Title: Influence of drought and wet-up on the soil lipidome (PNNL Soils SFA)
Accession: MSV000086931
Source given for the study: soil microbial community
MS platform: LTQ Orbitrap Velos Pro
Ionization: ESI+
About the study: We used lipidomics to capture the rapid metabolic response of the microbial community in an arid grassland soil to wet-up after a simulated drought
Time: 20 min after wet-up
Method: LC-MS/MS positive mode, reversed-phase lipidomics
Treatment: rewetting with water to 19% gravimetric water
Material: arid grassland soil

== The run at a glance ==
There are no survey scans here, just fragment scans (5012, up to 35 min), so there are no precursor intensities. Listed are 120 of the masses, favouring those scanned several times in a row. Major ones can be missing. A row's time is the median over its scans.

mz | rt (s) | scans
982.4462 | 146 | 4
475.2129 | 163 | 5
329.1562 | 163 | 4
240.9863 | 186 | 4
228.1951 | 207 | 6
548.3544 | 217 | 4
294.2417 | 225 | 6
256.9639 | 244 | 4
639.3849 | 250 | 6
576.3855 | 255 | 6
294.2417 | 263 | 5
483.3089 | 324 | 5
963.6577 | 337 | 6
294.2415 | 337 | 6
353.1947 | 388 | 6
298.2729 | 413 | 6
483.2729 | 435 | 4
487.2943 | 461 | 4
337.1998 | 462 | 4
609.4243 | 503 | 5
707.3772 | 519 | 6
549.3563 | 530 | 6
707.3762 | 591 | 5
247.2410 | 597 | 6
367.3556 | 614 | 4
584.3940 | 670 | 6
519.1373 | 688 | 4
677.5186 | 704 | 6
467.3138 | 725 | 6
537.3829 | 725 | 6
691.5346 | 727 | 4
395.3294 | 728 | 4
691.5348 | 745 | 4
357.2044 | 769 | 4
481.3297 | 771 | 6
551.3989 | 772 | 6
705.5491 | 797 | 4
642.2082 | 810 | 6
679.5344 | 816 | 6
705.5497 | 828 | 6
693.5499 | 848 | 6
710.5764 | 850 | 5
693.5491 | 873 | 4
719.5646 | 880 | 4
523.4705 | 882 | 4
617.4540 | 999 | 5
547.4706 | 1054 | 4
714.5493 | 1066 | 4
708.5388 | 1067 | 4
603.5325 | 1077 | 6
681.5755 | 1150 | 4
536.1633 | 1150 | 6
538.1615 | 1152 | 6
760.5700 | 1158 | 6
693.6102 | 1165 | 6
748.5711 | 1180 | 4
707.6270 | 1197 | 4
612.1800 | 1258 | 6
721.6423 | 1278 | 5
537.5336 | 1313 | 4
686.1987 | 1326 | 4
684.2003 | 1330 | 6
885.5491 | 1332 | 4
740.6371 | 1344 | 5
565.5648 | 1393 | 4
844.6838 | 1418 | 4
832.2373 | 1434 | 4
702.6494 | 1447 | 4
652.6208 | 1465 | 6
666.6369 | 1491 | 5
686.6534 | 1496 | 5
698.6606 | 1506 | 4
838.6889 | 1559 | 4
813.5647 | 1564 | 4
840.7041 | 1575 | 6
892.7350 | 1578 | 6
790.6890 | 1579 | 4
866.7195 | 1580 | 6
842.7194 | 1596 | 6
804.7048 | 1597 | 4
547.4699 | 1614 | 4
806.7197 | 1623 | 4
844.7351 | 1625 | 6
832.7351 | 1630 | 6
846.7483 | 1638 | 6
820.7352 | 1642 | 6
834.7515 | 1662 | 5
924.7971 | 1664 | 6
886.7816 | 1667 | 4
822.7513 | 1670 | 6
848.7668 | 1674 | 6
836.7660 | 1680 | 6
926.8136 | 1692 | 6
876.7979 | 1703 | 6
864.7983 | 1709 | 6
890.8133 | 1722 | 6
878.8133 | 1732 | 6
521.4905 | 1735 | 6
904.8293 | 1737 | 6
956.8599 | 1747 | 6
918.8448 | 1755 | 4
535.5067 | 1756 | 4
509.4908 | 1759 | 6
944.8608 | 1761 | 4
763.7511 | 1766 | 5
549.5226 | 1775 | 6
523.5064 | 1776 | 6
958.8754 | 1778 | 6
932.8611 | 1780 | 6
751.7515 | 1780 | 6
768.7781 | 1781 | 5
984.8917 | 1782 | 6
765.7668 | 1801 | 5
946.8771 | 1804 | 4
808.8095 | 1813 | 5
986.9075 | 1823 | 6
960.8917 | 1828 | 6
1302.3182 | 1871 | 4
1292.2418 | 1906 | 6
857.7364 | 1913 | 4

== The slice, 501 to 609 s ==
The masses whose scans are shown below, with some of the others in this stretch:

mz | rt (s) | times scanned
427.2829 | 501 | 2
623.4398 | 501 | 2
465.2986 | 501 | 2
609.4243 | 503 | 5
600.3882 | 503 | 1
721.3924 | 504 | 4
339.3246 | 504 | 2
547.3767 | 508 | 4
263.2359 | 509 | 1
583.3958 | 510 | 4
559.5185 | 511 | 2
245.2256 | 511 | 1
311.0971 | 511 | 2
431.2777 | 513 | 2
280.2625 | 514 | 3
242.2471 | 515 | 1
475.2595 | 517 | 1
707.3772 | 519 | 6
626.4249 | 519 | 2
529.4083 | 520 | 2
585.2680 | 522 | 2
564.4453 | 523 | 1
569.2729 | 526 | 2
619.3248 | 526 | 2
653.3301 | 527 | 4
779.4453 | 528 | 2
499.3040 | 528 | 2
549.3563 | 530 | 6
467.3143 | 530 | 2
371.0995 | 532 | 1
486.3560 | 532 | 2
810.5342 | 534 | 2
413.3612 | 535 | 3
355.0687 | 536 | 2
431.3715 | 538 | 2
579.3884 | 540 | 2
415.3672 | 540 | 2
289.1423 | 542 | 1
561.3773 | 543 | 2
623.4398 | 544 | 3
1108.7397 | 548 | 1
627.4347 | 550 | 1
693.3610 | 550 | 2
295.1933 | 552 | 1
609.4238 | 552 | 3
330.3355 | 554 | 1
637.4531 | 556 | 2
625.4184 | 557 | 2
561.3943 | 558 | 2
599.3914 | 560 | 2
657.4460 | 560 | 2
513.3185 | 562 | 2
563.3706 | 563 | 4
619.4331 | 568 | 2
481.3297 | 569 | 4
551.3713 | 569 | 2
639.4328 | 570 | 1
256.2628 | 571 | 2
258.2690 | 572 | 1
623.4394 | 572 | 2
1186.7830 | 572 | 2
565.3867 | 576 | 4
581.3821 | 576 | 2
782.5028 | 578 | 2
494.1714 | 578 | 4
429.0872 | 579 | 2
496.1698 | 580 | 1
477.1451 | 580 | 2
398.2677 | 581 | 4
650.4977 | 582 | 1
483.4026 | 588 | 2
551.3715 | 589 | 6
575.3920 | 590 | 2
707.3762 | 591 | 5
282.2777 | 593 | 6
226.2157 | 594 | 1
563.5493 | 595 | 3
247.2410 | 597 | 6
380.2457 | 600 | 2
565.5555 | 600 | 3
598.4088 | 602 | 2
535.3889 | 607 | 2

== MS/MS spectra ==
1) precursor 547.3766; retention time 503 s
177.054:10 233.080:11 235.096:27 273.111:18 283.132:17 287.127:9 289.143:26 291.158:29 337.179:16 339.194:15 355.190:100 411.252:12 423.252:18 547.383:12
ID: Best ion formula, uncertain: C36H51O4+. Another ion of the same compound would help confirm this.
Fragment ions:
- m/z 423.252 C27H35O4+ (loss of C9H16)
- m/z 411.252 C26H35O4+ (loss of C10H16)
- m/z 355.190 C22H27O4+ (loss of C14H24)
- m/z 339.194 C22H27O3+
- m/z 337.179 C22H25O3+
- m/z 291.158 C17H23O4+
- m/z 289.143 C17H21O4+
- m/z 287.127 C17H19O4+
- m/z 283.132 C18H19O3+
- m/z 273.111 C16H17O4+
- m/z 235.096 C13H15O4+
- m/z 233.080 C13H13O4+
- m/z 177.054 C10H9O3+

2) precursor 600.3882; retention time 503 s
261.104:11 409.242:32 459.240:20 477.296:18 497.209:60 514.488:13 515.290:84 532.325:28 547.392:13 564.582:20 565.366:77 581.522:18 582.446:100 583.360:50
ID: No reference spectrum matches. No confident formula. Precursor loses NH3 to 583.360, C5H8 to 532.325.

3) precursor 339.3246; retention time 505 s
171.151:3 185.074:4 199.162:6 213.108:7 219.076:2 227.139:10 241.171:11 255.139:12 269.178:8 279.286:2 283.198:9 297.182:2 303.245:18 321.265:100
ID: Best ion formula, uncertain: C22H43O2+. Much of the strong signal is not assigned to this ion.

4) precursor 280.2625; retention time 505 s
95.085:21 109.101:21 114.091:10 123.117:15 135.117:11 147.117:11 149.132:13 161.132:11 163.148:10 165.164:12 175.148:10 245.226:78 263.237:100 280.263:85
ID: Likely formula C18H33NO ([M+H]+, ion C18H34NO+). Class: Fatty Acyls.
Fragment ions:
- m/z 280.263 precursor
- m/z 263.237 C18H31O+ (loss of NH3)
- m/z 245.226 C18H29+ (loss of H2O + NH3)
- m/z 165.164 C12H21+ (loss of C6H13NO)
- m/z 163.148 C12H19+ (loss of C6H15NO)
- m/z 149.132 C11H17+ (loss of C7H17NO)
- m/z 147.117 C11H15+
- m/z 135.117 C10H15+ (loss of C8H19NO)
- m/z 123.117 C9H15+ (loss of C9H19NO)
- m/z 114.091 C6H12NO+ (loss of C12H22)
- m/z 109.101 C8H13+ (loss of C10H21NO)
- m/z 95.085 C7H11+ (loss of C11H23NO)

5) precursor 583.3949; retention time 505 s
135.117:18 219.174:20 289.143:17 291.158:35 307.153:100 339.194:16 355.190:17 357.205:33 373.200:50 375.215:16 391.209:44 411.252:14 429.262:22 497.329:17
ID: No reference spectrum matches. Tentative formulas, best first: C36H55O6+ 0.22. Low-mass fragments fit 135.117 C10H15+.

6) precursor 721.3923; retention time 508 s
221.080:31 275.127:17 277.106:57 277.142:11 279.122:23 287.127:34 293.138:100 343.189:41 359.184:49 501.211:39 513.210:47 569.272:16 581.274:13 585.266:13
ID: Best ion formula, uncertain: C43H53N4O6+. A better scan would help confirm this.
Fragment ions:
- m/z 585.266 C33H37N4O6+ (loss of C10H16)
- m/z 581.274 C34H37N4O5+ (loss of C9H16O)
- m/z 569.272 C33H37N4O5+ (loss of C10H16O)
- m/z 513.210 C29H29N4O5+
- m/z 501.211 C28H29N4O5+
- m/z 277.142 C16H21O4+

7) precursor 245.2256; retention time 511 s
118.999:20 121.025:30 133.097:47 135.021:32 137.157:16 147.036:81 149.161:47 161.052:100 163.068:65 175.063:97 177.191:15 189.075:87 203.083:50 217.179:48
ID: The ion is C18H29+. A better scan would help confirm this. Much of the strong signal is not assigned to this ion.

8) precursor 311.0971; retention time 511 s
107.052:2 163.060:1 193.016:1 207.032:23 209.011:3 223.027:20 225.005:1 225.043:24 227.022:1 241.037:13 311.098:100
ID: Reads as siloxane background ion.

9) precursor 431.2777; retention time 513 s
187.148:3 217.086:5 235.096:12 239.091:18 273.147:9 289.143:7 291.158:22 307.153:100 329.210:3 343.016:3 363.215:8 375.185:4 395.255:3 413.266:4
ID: The ion is C26H39O5+.
Fragment ions:
- m/z 413.266 C26H37O4+ (loss of H2O)
- m/z 363.215 C21H31O5+ (loss of C5H8)
- m/z 307.153 C17H23O5+ (loss of C9H16)
- m/z 291.158 C17H23O4+ (loss of C9H16O)
- m/z 289.143 C17H21O4+ (loss of C9H18O)
- m/z 273.147 C17H21O3+ (loss of C9H18O2)
- m/z 239.091 C12H15O5+ (loss of C14H24)
- m/z 235.096 C13H15O4+ (loss of C13H24O)
- m/z 217.086 C13H13O3+

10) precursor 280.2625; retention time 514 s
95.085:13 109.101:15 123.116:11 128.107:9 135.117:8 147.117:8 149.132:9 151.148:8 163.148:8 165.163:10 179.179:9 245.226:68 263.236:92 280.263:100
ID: The ion is C18H34NO+.
Fragment ions:
- m/z 280.263 precursor
- m/z 263.236 C18H31O+ (loss of NH3)
- m/z 245.226 C18H29+ (loss of H2O + NH3)
- m/z 179.179 C13H23+ (loss of C5H11NO)
- m/z 165.163 C12H21+ (loss of C6H13NO)
- m/z 163.148 C12H19+ (loss of C6H15NO)
- m/z 151.148 C11H19+ (loss of C7H15NO)
- m/z 149.132 C11H17+ (loss of C7H17NO)
- m/z 147.117 C11H15+
- m/z 135.117 C10H15+ (loss of C8H19NO)
- m/z 128.107 C7H14NO+ (loss of C11H20)
- m/z 123.116 C9H15+ (loss of C9H19NO)
- m/z 109.101 C8H13+ (loss of C10H21NO)
- m/z 95.085 C7H11+ (loss of C11H23NO)

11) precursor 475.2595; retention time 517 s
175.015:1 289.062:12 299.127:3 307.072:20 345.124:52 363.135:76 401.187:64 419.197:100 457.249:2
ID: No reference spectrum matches. Tentative formulas, best first: C27H40O5P+ 0.42; C26H39N2O4S+ 0.10. Precursor loses C4H8 to 419.197.

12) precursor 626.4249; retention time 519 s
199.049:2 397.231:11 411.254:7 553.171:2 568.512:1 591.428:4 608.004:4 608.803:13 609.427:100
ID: The ion is C34H60NO9+. A better scan would help confirm this.

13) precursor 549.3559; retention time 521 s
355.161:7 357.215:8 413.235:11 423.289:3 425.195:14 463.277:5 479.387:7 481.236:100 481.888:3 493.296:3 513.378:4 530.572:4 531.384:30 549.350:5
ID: Best ion formula, uncertain: C36H45N4O+. A better scan would help confirm this. Much of the strong signal is not assigned to this ion.

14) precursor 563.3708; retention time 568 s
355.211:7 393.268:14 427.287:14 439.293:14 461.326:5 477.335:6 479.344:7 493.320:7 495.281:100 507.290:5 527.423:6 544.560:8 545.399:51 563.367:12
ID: Best ion formula, uncertain: C36H51O5+. Another ion of the same compound would help confirm this. Much of the strong signal is not assigned to this ion.

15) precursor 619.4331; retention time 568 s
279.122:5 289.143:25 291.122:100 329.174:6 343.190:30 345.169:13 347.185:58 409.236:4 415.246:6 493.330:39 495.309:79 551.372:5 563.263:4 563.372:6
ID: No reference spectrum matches. Tentative formulas, best first: C40H59O5+ 0.68. If right, neutral C40H58O5, [M+H]+. Assuming C40H59O5+: assigned product ions: 563.372 C36H51O5+, 551.372 C35H51O5+, 495.309 C31H43O5+, 493.330 C32H45O4+, 415.246 C25H35O5+, 409.236 C26H33O4+, 347.185 C20H27O5+, 345.169 C20H25O5+, 343.190 C21H27O4+, 329.174 C20H25O4+, 291.122 C16H19O5+, 289.143 C17H21O4+, 279.122 C15H19O5+.

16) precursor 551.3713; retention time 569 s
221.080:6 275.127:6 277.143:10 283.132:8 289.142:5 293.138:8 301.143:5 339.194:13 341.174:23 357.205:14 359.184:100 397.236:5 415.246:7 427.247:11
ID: Likely formula C35H50O5 ([M+H]+, ion C35H51O5+). Class: Prenol lipids.
Fragment ions:
- m/z 427.247 C26H35O5+ (loss of C9H16)
- m/z 415.246 C25H35O5+ (loss of C10H16)
- m/z 397.236 C25H33O4+ (loss of C10H18O)
- m/z 359.184 C21H27O5+ (loss of C14H24)
- m/z 357.205 C22H29O4+ (loss of C13H22O)
- m/z 341.174 C21H25O4+
- m/z 339.194 C22H27O3+
- m/z 301.143 C18H21O4+
- m/z 293.138 C16H21O5+
- m/z 289.142 C17H21O4+
- m/z 283.132 C18H19O3+
- m/z 277.143 C16H21O4+
- m/z 275.127 C16H19O4+
- m/z 221.080 C12H13O4+

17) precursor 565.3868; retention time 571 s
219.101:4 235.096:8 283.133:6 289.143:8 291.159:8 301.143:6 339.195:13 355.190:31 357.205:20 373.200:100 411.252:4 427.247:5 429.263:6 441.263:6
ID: Best ion formula, uncertain: C36H53O5+.
Fragment ions:
- m/z 441.263 C27H37O5+ (loss of C9H16)
- m/z 429.263 C26H37O5+ (loss of C10H16)
- m/z 427.247 C26H35O5+ (loss of C10H18)
- m/z 411.252 C26H35O4+ (loss of C10H18O)
- m/z 373.200 C22H29O5+ (loss of C14H24)
- m/z 357.205 C22H29O4+
- m/z 355.190 C22H27O4+
- m/z 339.195 C22H27O3+
- m/z 301.143 C18H21O4+
- m/z 291.159 C17H23O4+
- m/z 289.143 C17H21O4+
- m/z 283.133 C18H19O3+
- m/z 235.096 C13H15O4+
- m/z 219.101 C13H15O3+

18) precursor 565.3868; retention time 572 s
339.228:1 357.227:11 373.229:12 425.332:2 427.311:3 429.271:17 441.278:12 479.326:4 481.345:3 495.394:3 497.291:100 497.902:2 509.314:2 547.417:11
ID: Best ion formula, uncertain: C36H53O5+. A better scan would help confirm this. Much of the strong signal is not assigned to this ion.

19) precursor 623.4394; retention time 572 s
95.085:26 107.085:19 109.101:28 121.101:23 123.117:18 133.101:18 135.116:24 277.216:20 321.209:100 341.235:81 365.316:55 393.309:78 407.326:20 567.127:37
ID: Best ion formula, uncertain: C38H59N2O5+. A better scan would help confirm this.
Fragment ions:
- m/z 407.326 C24H43N2O3+
- m/z 393.309 C23H41N2O3+
- m/z 365.316 C22H41N2O2+
- m/z 341.235 C22H31NO2+•
- m/z 321.209 C22H27NO+•
- m/z 277.216 C18H29O2+
- m/z 135.116 C10H15+
- m/z 133.101 C10H13+
- m/z 123.117 C9H15+
- m/z 121.101 C9H13+
- m/z 109.101 C8H13+
- m/z 107.085 C8H11+
- m/z 95.085 C7H11+

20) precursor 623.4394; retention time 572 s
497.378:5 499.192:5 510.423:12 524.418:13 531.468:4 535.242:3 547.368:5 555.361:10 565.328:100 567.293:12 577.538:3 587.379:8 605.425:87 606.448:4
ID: Best ion formula, uncertain: C38H59N2O5+. A better scan would help confirm this.

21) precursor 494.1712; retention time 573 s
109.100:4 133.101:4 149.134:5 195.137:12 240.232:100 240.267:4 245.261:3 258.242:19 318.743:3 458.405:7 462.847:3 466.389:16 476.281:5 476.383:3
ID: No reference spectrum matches. Tentative formulas, best first: C16H32NO16+ 0.09.

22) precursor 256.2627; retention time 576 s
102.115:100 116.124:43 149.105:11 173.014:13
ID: Best ion formula, uncertain: C16H34NO+. Much of the strong signal is not assigned to this ion.

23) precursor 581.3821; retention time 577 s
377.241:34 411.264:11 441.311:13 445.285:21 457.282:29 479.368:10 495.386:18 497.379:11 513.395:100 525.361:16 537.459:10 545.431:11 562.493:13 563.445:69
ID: Best ion formula, uncertain: C36H53O6+. A better scan would help confirm this. Much of the strong signal is not assigned to this ion.

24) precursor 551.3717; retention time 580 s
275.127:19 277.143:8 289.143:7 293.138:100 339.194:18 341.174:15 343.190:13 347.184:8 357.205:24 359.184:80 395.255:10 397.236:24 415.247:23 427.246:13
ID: Best ion formula, uncertain: C35H51O5+. Class: Prenol lipids.
Fragment ions:
- m/z 427.246 C26H35O5+ (loss of C9H16)
- m/z 415.247 C25H35O5+ (loss of C10H16)
- m/z 397.236 C25H33O4+ (loss of C10H18O)
- m/z 395.255 C26H35O3+ (loss of C9H16O2)
- m/z 359.184 C21H27O5+ (loss of C14H24)
- m/z 357.205 C22H29O4+ (loss of C13H22O)
- m/z 347.184 C20H27O5+
- m/z 343.190 C21H27O4+
- m/z 341.174 C21H25O4+
- m/z 339.194 C22H27O3+
- m/z 293.138 C16H21O5+
- m/z 289.143 C17H21O4+
- m/z 277.143 C16H21O4+
- m/z 275.127 C16H19O4+

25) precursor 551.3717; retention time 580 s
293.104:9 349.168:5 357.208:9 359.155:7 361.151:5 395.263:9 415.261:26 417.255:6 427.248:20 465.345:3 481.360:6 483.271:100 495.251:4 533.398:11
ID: Best ion formula, uncertain: C35H51O5+. A better scan would help confirm this. Much of the strong signal is not assigned to this ion.

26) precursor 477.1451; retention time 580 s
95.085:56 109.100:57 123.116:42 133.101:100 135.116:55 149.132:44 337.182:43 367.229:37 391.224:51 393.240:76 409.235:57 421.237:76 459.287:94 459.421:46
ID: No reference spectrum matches. No confident formula. Low-mass fragments fit 149.132 C11H17+, 135.116 C10H15+, 133.101 C10H13+, 123.116 C9H15+, 109.100 C8H13+, 95.085 C7H11+.

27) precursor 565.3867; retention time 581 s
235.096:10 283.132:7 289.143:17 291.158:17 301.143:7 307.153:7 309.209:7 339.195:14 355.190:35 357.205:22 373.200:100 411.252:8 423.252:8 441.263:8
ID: Best ion formula, uncertain: C36H53O5+. Class: Prenol lipids.
Fragment ions:
- m/z 441.263 C27H37O5+ (loss of C9H16)
- m/z 423.252 C27H35O4+ (loss of C9H18O)
- m/z 411.252 C26H35O4+ (loss of C10H18O)
- m/z 373.200 C22H29O5+ (loss of C14H24)
- m/z 357.205 C22H29O4+
- m/z 355.190 C22H27O4+
- m/z 339.195 C22H27O3+
- m/z 307.153 C17H23O5+
- m/z 301.143 C18H21O4+
- m/z 291.158 C17H23O4+
- m/z 289.143 C17H21O4+
- m/z 283.132 C18H19O3+
- m/z 235.096 C13H15O4+

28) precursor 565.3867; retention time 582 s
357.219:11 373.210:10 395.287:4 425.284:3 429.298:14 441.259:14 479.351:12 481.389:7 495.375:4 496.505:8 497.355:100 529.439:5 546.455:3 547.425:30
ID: Best ion formula, uncertain: C36H53O5+. A better scan would help confirm this. Much of the strong signal is not assigned to this ion.

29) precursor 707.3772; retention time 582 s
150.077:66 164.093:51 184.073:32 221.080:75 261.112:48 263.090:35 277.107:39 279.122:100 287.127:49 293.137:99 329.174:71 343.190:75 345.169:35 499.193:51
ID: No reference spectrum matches. No confident formula. Low-mass fragments fit 150.077 C6H8N5+.

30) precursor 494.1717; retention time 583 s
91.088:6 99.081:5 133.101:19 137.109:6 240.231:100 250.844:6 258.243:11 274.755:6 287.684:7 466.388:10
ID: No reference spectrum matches. No confident formula. Low-mass fragments fit 133.101 C10H13+, 99.081 C6H11O+.

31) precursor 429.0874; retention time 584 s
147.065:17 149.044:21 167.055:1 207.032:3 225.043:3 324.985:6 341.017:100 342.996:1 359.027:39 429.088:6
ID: Reads as siloxane background ion.

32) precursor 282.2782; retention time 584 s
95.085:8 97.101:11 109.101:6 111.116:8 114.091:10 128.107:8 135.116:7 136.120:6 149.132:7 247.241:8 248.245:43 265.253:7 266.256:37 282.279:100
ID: The ion is C18H36NO+.

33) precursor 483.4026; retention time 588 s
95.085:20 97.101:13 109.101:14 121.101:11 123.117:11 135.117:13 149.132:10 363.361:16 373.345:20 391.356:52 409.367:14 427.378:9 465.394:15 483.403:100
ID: Best ion formula, uncertain: C29H55O5+.
Fragment ions:
- m/z 483.403 precursor
- m/z 465.394 C29H53O4+ (loss of H2O)
- m/z 427.378 C26H51O4+ (loss of C3H4O)
- m/z 409.367 C26H49O3+ (loss of C3H6O2)
- m/z 391.356 C26H47O2+ (loss of C3H8O3)
- m/z 373.345 C26H45O+
- m/z 363.361 C25H47O+ (loss of C4H8O4)
- m/z 149.132 C11H17+
- m/z 135.117 C10H15+
- m/z 123.117 C9H15+
- m/z 121.101 C9H13+
- m/z 109.101 C8H13+
- m/z 97.101 C7H13+
- m/z 95.085 C7H11+
Ranked candidates for C29H54O5 [M+H]+:
- O=C1CCCCCCCCCCCCCCCCCCCCCCCCC(=O)OC(CO)CO1 (in silico) 15%
- not listed 85%

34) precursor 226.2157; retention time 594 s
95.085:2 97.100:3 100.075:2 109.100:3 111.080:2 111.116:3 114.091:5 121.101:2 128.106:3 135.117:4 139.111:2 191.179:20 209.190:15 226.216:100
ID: The ion is C14H28NO+. Class: Fatty Acyls.
Fragment ions:
- m/z 226.216 precursor
- m/z 209.190 C14H25O+ (loss of NH3)
- m/z 191.179 C14H23+ (loss of H2O + NH3)
- m/z 139.111 C9H15O+ (loss of C5H13N)
- m/z 128.106 C7H14NO+ (loss of C7H14)
- m/z 121.101 C9H13+
- m/z 114.091 C6H12NO+ (loss of C8H16)
- m/z 111.116 C8H15+ (loss of C6H13NO)
- m/z 111.080 C7H11O+ (loss of C7H17N)
- m/z 109.100 C8H13+ (loss of C6H15NO)
- m/z 100.075 C5H10NO+ (loss of C9H18)
- m/z 97.100 C7H13+ (loss of C7H15NO)
- m/z 95.085 C7H11+ (loss of C7H17NO)

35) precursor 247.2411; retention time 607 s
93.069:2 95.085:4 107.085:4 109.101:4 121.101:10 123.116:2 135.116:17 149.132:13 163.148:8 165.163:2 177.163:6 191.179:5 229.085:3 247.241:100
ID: The ion is C18H31+.
Fragment ions:
- m/z 247.241 precursor
- m/z 191.179 C14H23+ (loss of C4H8)
- m/z 177.163 C13H21+ (loss of C5H10)
- m/z 165.163 C12H21+ (loss of C6H10)
- m/z 163.148 C12H19+ (loss of C6H12)
- m/z 149.132 C11H17+ (loss of C7H14)
- m/z 135.116 C10H15+ (loss of C8H16)
- m/z 123.116 C9H15+ (loss of C9H16)
- m/z 121.101 C9H13+ (loss of C9H18)
- m/z 109.101 C8H13+ (loss of C10H18)
- m/z 107.085 C8H11+ (loss of C10H20)
- m/z 95.085 C7H11+ (loss of C11H20)
- m/z 93.069 C7H9+ (loss of C11H22)

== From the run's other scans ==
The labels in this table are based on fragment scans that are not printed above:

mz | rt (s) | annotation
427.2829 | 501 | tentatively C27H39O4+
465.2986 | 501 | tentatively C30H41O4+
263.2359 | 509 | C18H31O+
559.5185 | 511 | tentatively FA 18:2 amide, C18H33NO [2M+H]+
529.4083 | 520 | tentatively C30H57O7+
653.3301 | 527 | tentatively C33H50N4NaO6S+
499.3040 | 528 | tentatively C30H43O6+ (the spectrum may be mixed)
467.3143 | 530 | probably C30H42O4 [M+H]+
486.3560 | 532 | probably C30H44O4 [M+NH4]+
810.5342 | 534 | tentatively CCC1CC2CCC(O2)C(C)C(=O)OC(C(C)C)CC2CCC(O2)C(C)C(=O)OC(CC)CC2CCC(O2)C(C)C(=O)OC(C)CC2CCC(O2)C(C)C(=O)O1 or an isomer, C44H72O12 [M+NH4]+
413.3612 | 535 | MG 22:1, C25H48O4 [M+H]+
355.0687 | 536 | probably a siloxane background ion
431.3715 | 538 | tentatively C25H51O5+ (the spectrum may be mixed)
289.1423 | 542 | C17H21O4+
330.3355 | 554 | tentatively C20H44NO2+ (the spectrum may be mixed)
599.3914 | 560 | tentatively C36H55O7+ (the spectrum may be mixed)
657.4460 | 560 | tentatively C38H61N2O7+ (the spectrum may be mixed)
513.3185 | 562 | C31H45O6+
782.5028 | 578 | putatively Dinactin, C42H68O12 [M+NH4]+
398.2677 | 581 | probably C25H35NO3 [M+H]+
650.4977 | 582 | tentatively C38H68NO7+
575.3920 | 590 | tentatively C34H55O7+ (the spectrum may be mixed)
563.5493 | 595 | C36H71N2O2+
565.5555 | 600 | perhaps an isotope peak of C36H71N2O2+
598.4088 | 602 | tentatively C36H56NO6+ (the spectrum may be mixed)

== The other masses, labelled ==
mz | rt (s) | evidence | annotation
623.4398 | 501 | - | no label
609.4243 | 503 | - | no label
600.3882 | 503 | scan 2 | no label
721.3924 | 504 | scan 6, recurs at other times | tentatively C43H53N4O6+ (perhaps background, or a peak's tail)
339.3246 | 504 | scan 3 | tentatively C22H43O2+ (the spectrum may be mixed)
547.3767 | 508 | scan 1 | tentatively C36H51O4+
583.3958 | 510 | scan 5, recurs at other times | no label (perhaps background, or a peak's tail)
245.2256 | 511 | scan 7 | probably C18H29+ (the spectrum may be mixed)
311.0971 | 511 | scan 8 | probably a siloxane background ion
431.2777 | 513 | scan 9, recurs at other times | C26H39O5+ (perhaps background, or a peak's tail)
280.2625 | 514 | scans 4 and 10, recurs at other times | probably C18H33NO [M+H]+ (perhaps background, or a peak's tail)
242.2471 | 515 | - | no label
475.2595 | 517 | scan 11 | no label
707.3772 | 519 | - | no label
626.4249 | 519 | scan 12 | probably C34H60NO9+
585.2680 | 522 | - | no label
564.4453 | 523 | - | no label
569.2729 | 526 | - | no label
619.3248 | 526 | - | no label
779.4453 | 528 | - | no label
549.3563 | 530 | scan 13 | tentatively C36H45N4O+ (the spectrum may be mixed)
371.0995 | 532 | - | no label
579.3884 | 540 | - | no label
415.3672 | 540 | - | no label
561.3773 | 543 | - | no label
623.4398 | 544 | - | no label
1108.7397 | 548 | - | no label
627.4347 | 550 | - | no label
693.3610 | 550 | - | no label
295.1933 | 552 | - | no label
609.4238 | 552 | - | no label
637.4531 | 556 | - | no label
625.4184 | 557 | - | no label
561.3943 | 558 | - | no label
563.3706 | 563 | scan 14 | tentatively C36H51O5+ (the spectrum may be mixed)
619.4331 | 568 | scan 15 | no label
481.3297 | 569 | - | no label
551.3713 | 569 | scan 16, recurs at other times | probably C35H50O5 [M+H]+ (perhaps background, or a peak's tail)
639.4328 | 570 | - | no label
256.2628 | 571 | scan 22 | tentatively C16H34NO+ (the spectrum may be mixed)
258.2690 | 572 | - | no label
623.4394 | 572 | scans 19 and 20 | tentatively C38H59N2O5+
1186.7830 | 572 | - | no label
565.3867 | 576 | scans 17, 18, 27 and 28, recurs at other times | tentatively C36H53O5+ (perhaps background, or a peak's tail)
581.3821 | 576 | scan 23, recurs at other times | tentatively C36H53O6+ (the spectrum may be mixed) (perhaps background, or a peak's tail)
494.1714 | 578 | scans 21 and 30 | no label
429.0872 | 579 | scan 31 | probably a siloxane background ion
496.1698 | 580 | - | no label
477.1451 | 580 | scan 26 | no label
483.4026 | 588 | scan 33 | tentatively C29H55O5+
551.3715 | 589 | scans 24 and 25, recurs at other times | tentatively C35H51O5+ (perhaps background, or a peak's tail)
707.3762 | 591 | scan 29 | no label
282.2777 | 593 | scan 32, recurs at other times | probably C18H36NO+ (perhaps background, or a peak's tail)
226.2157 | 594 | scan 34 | C14H28NO+
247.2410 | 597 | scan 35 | C18H31+
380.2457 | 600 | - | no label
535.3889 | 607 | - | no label